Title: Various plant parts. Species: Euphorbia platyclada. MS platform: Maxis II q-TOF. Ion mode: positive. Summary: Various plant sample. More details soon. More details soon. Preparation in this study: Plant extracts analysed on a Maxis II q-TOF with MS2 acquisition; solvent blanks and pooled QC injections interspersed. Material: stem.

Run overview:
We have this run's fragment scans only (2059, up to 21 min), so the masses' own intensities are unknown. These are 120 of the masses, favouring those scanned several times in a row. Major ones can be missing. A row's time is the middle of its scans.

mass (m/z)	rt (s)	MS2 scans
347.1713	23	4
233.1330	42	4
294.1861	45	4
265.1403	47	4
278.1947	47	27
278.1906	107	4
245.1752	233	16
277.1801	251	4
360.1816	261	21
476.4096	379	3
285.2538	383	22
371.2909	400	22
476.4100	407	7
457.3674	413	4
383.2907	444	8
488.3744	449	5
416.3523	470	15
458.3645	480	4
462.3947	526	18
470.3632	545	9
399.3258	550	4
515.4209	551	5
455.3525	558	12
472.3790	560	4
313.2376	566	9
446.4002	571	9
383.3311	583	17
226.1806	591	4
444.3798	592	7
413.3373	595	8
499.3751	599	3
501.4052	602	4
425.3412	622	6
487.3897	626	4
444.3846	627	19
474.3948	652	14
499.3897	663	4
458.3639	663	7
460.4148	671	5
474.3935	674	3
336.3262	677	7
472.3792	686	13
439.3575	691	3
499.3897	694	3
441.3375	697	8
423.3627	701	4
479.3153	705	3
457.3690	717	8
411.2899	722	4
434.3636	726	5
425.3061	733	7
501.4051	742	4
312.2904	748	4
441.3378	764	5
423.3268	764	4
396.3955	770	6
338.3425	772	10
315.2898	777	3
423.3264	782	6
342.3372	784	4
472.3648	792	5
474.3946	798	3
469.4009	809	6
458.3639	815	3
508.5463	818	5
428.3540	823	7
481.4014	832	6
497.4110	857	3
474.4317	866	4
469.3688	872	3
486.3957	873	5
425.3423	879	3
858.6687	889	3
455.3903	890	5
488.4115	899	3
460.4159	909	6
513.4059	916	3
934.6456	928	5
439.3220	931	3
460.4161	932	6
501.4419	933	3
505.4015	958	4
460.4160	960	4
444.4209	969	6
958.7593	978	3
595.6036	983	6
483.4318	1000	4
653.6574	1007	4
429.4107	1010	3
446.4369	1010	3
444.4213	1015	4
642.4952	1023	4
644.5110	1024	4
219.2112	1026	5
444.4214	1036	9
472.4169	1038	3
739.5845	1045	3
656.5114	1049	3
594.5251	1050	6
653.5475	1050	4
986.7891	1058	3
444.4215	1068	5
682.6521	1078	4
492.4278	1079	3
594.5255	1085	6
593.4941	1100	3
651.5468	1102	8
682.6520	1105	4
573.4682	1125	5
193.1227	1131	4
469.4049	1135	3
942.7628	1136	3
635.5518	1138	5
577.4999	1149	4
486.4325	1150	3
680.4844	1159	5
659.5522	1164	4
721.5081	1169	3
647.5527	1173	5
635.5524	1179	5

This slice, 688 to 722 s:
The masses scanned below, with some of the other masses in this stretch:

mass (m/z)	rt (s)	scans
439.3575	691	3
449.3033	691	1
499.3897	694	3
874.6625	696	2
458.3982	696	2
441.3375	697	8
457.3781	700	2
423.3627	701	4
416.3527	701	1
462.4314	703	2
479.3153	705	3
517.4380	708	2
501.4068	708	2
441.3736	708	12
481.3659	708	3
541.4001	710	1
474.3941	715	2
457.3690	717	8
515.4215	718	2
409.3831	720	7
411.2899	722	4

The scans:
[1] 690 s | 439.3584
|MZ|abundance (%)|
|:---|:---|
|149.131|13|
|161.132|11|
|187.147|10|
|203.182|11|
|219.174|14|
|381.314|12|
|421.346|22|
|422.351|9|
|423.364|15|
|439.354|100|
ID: The ion is C30H47O2+.
Peak formulas, by exact mass: m/z 161.132 C12H17+; m/z 187.147 C14H19+; m/z 219.174 C15H23O+; m/z 381.314 C27H41O+ (loss of C3H6O); m/z 421.346 C30H45O+ (loss of H2O); m/z 439.354 C30H47O2+ precursor

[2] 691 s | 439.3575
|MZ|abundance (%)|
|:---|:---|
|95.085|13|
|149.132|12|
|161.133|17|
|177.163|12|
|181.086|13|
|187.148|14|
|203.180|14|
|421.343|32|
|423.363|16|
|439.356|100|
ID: The ion is C30H47O2+.
Peak formulas, by exact mass: m/z 95.085 C7H11+; m/z 161.133 C12H17+; m/z 187.148 C14H19+; m/z 421.343 C30H45O+ (loss of H2O); m/z 439.356 C30H47O2+ precursor

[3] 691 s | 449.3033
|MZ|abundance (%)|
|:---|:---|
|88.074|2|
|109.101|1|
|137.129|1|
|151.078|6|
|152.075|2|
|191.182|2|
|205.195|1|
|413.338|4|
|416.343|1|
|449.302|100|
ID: Tentative composition C28H42NaO3+. Another ion of the same compound would help confirm this.

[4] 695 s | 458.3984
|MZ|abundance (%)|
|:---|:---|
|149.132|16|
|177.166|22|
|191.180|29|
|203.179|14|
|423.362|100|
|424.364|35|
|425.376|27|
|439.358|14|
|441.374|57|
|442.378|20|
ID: Ion C30H52NO2+, likely [M+NH4]+ of C30H48O2; structure open.
Peak formulas, by exact mass: m/z 423.362 C30H47O+ (loss of H2O + NH3); m/z 441.374 C30H49O2+ (loss of NH3)

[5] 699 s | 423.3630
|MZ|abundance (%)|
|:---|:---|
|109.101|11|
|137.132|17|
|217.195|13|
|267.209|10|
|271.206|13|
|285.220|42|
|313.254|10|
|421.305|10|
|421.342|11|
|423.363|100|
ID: The ion is C30H47O+.
Peak formulas, by exact mass: m/z 109.101 C8H13+; m/z 217.195 C16H25+; m/z 267.209 C20H27+; m/z 271.206 C19H27O+; m/z 285.220 C20H29O+; m/z 313.254 C22H33O+; m/z 423.363 C30H47O+ precursor

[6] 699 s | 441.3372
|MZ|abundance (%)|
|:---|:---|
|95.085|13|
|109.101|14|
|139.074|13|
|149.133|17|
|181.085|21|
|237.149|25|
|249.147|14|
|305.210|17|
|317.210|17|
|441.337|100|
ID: Ion C29H45O3+, likely [M+H]+ of C29H44O3; structure open.
Peak formulas, by exact mass: m/z 95.085 C7H11+; m/z 109.101 C8H13+; m/z 139.074 C8H11O2+; m/z 181.085 C10H13O3+; m/z 237.149 C14H21O3+; m/z 249.147 C15H21O3+; m/z 305.210 C19H29O3+; m/z 317.210 C20H29O3+; m/z 441.337 C29H45O3+ precursor
Candidates for C29H44O3 [M+H]+, with the chance of each: CC1=CCCC2(CC(C(C)C)C3=C(O2)C(C)(C)C(=O)C(C)(C)C3=O)C2CC(C)(C)C2CC1 (0.07); COC1=C(C)C2=C(C(=O)C1(C)C)C(C(C)C)CC1(CCC=C(C)CCC3C1CC3(C)C)O2 (0.06); C=C1CCC2C(C(C)C)C3=C(OC2(C)CCC2C1CC2(C)C)C(C)=C(OC)C(C)(C)C3=O (0.05); not listed (0.82)

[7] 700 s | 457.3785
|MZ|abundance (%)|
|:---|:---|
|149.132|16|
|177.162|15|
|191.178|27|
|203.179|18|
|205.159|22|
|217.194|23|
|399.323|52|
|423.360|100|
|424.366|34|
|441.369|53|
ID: The ion is C29H49N2O2+. Another ion of the same compound would help confirm this. Much of the strong signal is not assigned to this ion.

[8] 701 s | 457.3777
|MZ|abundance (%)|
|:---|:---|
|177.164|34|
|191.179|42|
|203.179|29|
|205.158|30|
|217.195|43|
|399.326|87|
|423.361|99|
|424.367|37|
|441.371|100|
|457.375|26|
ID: The ion is C29H49N2O2+. Another ion of the same compound would help confirm this.
Peak formulas, by exact mass: m/z 205.158 C14H21O+; m/z 217.195 C16H25+; m/z 399.326 C27H43O2+ (loss of C2H6N2); m/z 457.375 C29H49N2O2+ precursor

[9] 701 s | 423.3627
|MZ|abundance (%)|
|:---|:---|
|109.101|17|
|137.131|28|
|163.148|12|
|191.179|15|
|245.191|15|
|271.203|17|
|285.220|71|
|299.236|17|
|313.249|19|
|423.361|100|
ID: The ion is C30H47O+.
Peak formulas, by exact mass: m/z 109.101 C8H13+; m/z 245.191 C17H25O+; m/z 271.203 C19H27O+; m/z 285.220 C20H29O+; m/z 299.236 C21H31O+; m/z 313.249 C22H33O+; m/z 423.361 C30H47O+ precursor

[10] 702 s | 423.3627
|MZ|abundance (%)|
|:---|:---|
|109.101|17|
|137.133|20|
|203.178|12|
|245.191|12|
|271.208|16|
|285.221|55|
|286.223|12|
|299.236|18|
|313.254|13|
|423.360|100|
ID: The ion is C30H47O+.
Peak formulas, by exact mass: m/z 109.101 C8H13+; m/z 245.191 C17H25O+; m/z 271.208 C19H27O+; m/z 285.221 C20H29O+; m/z 299.236 C21H31O+; m/z 313.254 C22H33O+; m/z 423.360 C30H47O+ precursor

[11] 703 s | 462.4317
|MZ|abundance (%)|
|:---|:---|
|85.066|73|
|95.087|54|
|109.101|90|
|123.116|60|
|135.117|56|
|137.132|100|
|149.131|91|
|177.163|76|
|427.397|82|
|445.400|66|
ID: The ion is C30H56NO2+.
Peak formulas, by exact mass: m/z 85.066 C5H9O+; m/z 95.087 C7H11+; m/z 109.101 C8H13+; m/z 427.397 C30H51O+ (loss of H2O + NH3); m/z 445.400 C30H53O2+ (loss of NH3)

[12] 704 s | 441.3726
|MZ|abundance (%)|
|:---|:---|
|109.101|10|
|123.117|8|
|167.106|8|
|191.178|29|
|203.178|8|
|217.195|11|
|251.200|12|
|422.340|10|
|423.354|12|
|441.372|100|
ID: Ion C30H49O2+, likely [M+H]+ of C30H48O2; structure open.
Peak formulas, by exact mass: m/z 109.101 C8H13+; m/z 167.106 C10H15O2+; m/z 217.195 C16H25+; m/z 251.200 C16H27O2+; m/z 441.372 C30H49O2+ precursor

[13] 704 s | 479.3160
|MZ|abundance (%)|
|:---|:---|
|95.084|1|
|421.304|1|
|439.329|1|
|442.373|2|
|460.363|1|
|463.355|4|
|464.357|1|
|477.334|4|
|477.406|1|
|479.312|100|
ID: Tentative composition C29H44NaO4+. Another ion of the same compound would help confirm this.

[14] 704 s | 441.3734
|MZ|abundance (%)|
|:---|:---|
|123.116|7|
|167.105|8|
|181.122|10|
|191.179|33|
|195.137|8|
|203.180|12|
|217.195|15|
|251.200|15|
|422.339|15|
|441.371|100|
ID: The ion is C30H49O2+.
Peak formulas, by exact mass: m/z 167.105 C10H15O2+; m/z 181.122 C11H17O2+; m/z 195.137 C12H19O2+; m/z 217.195 C16H25+; m/z 251.200 C16H27O2+; m/z 441.371 C30H49O2+ precursor

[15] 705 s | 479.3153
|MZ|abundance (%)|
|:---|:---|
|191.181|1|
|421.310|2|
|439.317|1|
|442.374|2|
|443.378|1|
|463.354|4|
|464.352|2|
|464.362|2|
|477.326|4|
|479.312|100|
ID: Tentative composition C29H44NaO4+. Another ion of the same compound would help confirm this.

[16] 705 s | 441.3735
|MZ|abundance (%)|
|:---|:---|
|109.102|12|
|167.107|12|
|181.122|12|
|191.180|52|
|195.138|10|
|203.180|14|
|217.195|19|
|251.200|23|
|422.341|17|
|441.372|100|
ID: The ion is C30H49O2+.
Peak formulas, by exact mass: m/z 109.102 C8H13+; m/z 167.107 C10H15O2+; m/z 181.122 C11H17O2+; m/z 195.138 C12H19O2+; m/z 217.195 C16H25+; m/z 251.200 C16H27O2+; m/z 441.372 C30H49O2+ precursor

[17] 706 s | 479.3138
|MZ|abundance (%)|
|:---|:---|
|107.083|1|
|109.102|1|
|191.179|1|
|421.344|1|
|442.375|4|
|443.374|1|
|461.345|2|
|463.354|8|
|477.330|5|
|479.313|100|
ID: Tentative composition C29H44NaO4+. Another ion of the same compound would help confirm this.

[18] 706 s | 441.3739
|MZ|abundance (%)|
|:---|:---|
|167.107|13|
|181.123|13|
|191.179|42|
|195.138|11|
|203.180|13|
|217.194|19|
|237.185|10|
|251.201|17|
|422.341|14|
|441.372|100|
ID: The ion is C30H49O2+.
Peak formulas, by exact mass: m/z 167.107 C10H15O2+; m/z 181.123 C11H17O2+; m/z 195.138 C12H19O2+; m/z 217.194 C16H25+; m/z 237.185 C15H25O2+; m/z 251.201 C16H27O2+; m/z 441.372 C30H49O2+ precursor

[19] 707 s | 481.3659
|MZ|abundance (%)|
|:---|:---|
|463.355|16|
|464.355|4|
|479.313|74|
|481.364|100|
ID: Tentative composition C32H49O3+. A better scan would help confirm this.

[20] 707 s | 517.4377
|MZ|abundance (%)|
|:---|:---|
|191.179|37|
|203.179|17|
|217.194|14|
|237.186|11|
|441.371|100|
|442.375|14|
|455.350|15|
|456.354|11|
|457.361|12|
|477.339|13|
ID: The ion is C32H57N2O3+. Another ion of the same compound would help confirm this.
Peak formulas, by exact mass: m/z 217.194 C16H25+; m/z 237.186 C15H25O2+; m/z 441.371 C30H49O2+ (loss of C2H8N2O)

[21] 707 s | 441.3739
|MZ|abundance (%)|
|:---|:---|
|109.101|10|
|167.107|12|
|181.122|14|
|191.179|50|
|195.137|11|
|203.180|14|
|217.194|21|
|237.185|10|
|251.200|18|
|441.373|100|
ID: The ion is C30H49O2+.
Peak formulas, by exact mass: m/z 109.101 C8H13+; m/z 167.107 C10H15O2+; m/z 181.122 C11H17O2+; m/z 195.137 C12H19O2+; m/z 217.194 C16H25+; m/z 237.185 C15H25O2+; m/z 251.200 C16H27O2+; m/z 441.373 C30H49O2+ precursor

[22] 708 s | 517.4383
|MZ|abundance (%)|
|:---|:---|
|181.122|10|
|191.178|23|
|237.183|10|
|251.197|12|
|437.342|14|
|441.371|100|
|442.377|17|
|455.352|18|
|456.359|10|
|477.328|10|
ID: Tentative composition C32H57N2O3+. Another ion of the same compound would help confirm this.
Peak formulas, by exact mass: m/z 181.122 C11H17O2+; m/z 237.183 C15H25O2+; m/z 251.197 C16H27O2+; m/z 441.371 C30H49O2+ (loss of C2H8N2O)

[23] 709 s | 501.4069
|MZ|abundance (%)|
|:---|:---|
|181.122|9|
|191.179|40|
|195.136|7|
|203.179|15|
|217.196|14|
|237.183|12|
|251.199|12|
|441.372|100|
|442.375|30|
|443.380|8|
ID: Tentative composition C31H53N2O3+. Another ion of the same compound would help confirm this.
Peak formulas, by exact mass: m/z 181.122 C11H17O2+; m/z 195.136 C12H19O2+; m/z 217.196 C16H25+; m/z 237.183 C15H25O2+; m/z 251.199 C16H27O2+; m/z 441.372 C30H49O2+ (loss of CH4N2O)

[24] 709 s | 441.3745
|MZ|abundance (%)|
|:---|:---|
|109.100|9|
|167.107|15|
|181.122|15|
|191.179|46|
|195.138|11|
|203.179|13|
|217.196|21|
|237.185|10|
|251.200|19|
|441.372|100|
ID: The ion is C30H49O2+.
Peak formulas, by exact mass: m/z 109.100 C8H13+; m/z 167.107 C10H15O2+; m/z 181.122 C11H17O2+; m/z 195.138 C12H19O2+; m/z 217.196 C16H25+; m/z 237.185 C15H25O2+; m/z 251.200 C16H27O2+; m/z 441.372 C30H49O2+ precursor

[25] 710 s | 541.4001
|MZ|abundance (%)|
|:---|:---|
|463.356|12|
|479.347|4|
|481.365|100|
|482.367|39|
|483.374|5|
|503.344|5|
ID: Precursor loses C6H6 to 463.356. Formula candidates: C33H53N2O4+ 0.50. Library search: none.

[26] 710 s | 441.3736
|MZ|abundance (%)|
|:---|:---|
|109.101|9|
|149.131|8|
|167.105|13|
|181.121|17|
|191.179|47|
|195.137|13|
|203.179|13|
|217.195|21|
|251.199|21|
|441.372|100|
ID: The ion is C30H49O2+.
Peak formulas, by exact mass: m/z 109.101 C8H13+; m/z 167.105 C10H15O2+; m/z 181.121 C11H17O2+; m/z 195.137 C12H19O2+; m/z 217.195 C16H25+; m/z 251.199 C16H27O2+; m/z 441.372 C30H49O2+ precursor

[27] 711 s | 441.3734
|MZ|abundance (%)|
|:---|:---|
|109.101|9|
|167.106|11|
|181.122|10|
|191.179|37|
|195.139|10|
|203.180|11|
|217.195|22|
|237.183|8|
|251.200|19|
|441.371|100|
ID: The ion is C30H49O2+.
Peak formulas, by exact mass: m/z 109.101 C8H13+; m/z 167.106 C10H15O2+; m/z 181.122 C11H17O2+; m/z 195.139 C12H19O2+; m/z 217.195 C16H25+; m/z 237.183 C15H25O2+; m/z 251.200 C16H27O2+; m/z 441.371 C30H49O2+ precursor

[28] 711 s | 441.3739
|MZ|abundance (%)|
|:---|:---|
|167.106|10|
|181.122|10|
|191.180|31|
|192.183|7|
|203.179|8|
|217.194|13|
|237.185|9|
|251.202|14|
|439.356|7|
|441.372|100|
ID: The ion is C30H49O2+.
Peak formulas, by exact mass: m/z 167.106 C10H15O2+; m/z 181.122 C11H17O2+; m/z 217.194 C16H25+; m/z 237.185 C15H25O2+; m/z 251.202 C16H27O2+; m/z 441.372 C30H49O2+ precursor

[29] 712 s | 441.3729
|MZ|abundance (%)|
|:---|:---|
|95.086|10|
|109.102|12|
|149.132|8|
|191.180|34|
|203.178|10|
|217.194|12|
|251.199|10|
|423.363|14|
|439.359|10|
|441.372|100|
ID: The ion is C30H49O2+.
Peak formulas, by exact mass: m/z 95.086 C7H11+; m/z 109.102 C8H13+; m/z 217.194 C16H25+; m/z 251.199 C16H27O2+; m/z 423.363 C30H47O+ (loss of H2O); m/z 441.372 C30H49O2+ precursor

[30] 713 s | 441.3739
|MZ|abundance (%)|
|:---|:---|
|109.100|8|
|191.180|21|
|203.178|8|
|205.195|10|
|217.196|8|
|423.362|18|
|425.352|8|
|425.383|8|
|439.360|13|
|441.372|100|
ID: The ion is C30H49O2+.
Peak formulas, by exact mass: m/z 109.100 C8H13+; m/z 205.195 C15H25+; m/z 217.196 C16H25+; m/z 423.362 C30H47O+ (loss of H2O); m/z 441.372 C30H49O2+ precursor

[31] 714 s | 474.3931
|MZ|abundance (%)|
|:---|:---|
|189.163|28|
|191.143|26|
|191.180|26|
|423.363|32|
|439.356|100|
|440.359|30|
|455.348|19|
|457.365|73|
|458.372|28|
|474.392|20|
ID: The ion is C30H52NO3+.
Peak formulas, by exact mass: m/z 191.143 C13H19O+; m/z 439.356 C30H47O2+ (loss of H2O + NH3); m/z 457.365 C30H49O3+ (loss of NH3); m/z 474.392 C30H52NO3+ precursor

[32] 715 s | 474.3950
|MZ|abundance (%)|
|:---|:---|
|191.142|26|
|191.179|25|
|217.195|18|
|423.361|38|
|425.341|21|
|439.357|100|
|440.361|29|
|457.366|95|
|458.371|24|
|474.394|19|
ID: The ion is C30H52NO3+.
Peak formulas, by exact mass: m/z 191.142 C13H19O+; m/z 217.195 C16H25+; m/z 425.341 C29H45O2+; m/z 439.357 C30H47O2+ (loss of H2O + NH3); m/z 457.366 C30H49O3+ (loss of NH3); m/z 474.394 C30H52NO3+ precursor

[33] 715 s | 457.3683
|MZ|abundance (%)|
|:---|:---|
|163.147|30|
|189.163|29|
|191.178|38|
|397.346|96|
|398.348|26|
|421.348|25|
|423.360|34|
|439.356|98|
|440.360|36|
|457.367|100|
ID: The ion is C30H49O3+. A better scan would help confirm this.
Peak formulas, by exact mass: m/z 397.346 C28H45O+ (loss of C2H4O2); m/z 421.348 C30H45O+ (loss of 2 H2O); m/z 439.356 C30H47O2+ (loss of H2O); m/z 457.367 C30H49O3+ precursor

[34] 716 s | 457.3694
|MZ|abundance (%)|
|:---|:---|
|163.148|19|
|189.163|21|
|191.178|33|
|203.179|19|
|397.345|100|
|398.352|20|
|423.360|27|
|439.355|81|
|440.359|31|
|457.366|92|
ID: The ion is C30H49O3+. A better scan would help confirm this.
Peak formulas, by exact mass: m/z 397.345 C28H45O+ (loss of C2H4O2); m/z 439.355 C30H47O2+ (loss of H2O); m/z 457.366 C30H49O3+ precursor

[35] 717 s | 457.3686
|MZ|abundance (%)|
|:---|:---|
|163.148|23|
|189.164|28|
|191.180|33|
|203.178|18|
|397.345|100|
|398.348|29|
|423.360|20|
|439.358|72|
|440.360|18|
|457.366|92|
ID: The ion is C30H49O3+. A better scan would help confirm this.
Peak formulas, by exact mass: m/z 397.345 C28H45O+ (loss of C2H4O2); m/z 439.358 C30H47O2+ (loss of H2O); m/z 457.366 C30H49O3+ precursor

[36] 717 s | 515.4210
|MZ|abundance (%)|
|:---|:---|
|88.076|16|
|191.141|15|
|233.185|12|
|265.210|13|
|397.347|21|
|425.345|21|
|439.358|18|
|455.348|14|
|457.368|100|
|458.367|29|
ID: The ion is C32H55N2O3+. Another ion of the same compound would help confirm this.
Peak formulas, by exact mass: m/z 88.076 C4H10NO+; m/z 233.185 C11H25N2O3+; m/z 397.347 C28H45O+; m/z 425.345 C29H45O2+ (loss of C3H10N2O); m/z 439.358 C30H47O2+ (loss of C2H8N2O); m/z 455.348 C30H47O3+ (loss of C2H8N2); m/z 457.368 C30H49O3+ (loss of C2H6N2); m/z 458.367 C29H48NO3+ (loss of C3H7N)

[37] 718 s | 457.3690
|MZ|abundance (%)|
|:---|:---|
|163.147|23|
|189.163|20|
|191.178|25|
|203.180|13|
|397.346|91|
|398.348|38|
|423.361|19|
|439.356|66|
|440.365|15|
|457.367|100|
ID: The ion is C30H49O3+. A better scan would help confirm this.
Peak formulas, by exact mass: m/z 397.346 C28H45O+ (loss of C2H4O2); m/z 439.356 C30H47O2+ (loss of H2O); m/z 457.367 C30H49O3+ precursor

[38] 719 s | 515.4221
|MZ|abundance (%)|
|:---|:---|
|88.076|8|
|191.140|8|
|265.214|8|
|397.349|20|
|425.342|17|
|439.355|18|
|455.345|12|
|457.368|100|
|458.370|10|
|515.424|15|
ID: The ion is C32H55N2O3+. Another ion of the same compound would help confirm this.
Peak formulas, by exact mass: m/z 88.076 C4H10NO+; m/z 191.140 C8H19N2O3+; m/z 265.214 C17H29O2+; m/z 397.349 C28H45O+; m/z 425.342 C29H45O2+ (loss of C3H10N2O); m/z 439.355 C30H47O2+ (loss of C2H8N2O); m/z 457.368 C30H49O3+ (loss of C2H6N2); m/z 515.424 C32H55N2O3+ precursor

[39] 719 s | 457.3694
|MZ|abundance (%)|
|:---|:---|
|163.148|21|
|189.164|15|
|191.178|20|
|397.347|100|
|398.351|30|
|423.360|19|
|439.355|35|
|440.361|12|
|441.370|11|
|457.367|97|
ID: The ion is C30H49O3+. A better scan would help confirm this.
Peak formulas, by exact mass: m/z 397.347 C28H45O+ (loss of C2H4O2); m/z 439.355 C30H47O2+ (loss of H2O); m/z 457.367 C30H49O3+ precursor

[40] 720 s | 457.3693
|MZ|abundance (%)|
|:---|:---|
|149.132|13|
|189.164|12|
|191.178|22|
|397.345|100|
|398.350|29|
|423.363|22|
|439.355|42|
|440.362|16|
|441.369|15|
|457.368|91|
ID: The ion is C30H49O3+. A better scan would help confirm this.
Peak formulas, by exact mass: m/z 397.345 C28H45O+ (loss of C2H4O2); m/z 439.355 C30H47O2+ (loss of H2O); m/z 457.368 C30H49O3+ precursor
Candidates for C30H48O3 [M+H]+, with the chance of each: Bryonolic acid, CC1(C(=O)O)CCC2(C)CCC3(C)C4=C(CCC3(C)C2C1)C1(C)CCC(O)C(C)(C)C1CC4 (0.06); Masticadienolic acid, CC(=CCCC(C)C1CCC2(C)C3=CCC4C(C)(C)C(O)CCC4(C)C3CCC12C)C(=O)O (0.04); Ursolic acid (Malol), CC1CC(C(=O)O)C2CCC3(C)C(=CCC4C5(C)CCC(O)C(C)(C)C5CCC43C)C2C1C (0.03); not listed (0.87)

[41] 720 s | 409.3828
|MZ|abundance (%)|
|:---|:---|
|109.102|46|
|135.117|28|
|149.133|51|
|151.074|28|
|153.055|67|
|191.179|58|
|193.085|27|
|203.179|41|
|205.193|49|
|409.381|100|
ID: The ion is C30H49+.
Peak formulas, by exact mass: m/z 109.102 C8H13+; m/z 205.193 C15H25+; m/z 409.381 C30H49+ precursor

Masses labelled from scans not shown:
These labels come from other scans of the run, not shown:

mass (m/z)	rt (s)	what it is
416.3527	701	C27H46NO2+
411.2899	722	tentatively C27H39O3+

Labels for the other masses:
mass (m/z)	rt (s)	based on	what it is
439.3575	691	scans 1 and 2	C30H47O2+
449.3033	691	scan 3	tentatively C28H42NaO3+
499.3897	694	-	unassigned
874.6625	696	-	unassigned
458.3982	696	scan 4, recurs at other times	probably C30H48O2 [M+NH4]+ (perhaps background, or a peak's tail)
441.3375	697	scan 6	probably C29H44O3 [M+H]+
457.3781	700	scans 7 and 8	probably C29H49N2O2+ (the spectrum may be mixed)
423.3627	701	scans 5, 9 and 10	C30H47O+
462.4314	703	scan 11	C30H56NO2+
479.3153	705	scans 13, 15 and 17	tentatively C29H44NaO4+
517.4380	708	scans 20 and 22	probably C32H57N2O3+
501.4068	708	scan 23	tentatively C31H53N2O3+
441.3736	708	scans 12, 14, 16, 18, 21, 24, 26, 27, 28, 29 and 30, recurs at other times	probably C30H48O2 [M+H]+ (perhaps background, or a peak's tail)
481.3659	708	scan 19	tentatively C32H49O3+
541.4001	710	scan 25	unassigned
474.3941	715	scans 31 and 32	C30H52NO3+
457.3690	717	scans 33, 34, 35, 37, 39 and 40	probably C30H49O3+
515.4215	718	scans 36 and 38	probably C32H55N2O3+
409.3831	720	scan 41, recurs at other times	C30H49+ (perhaps background, or a peak's tail)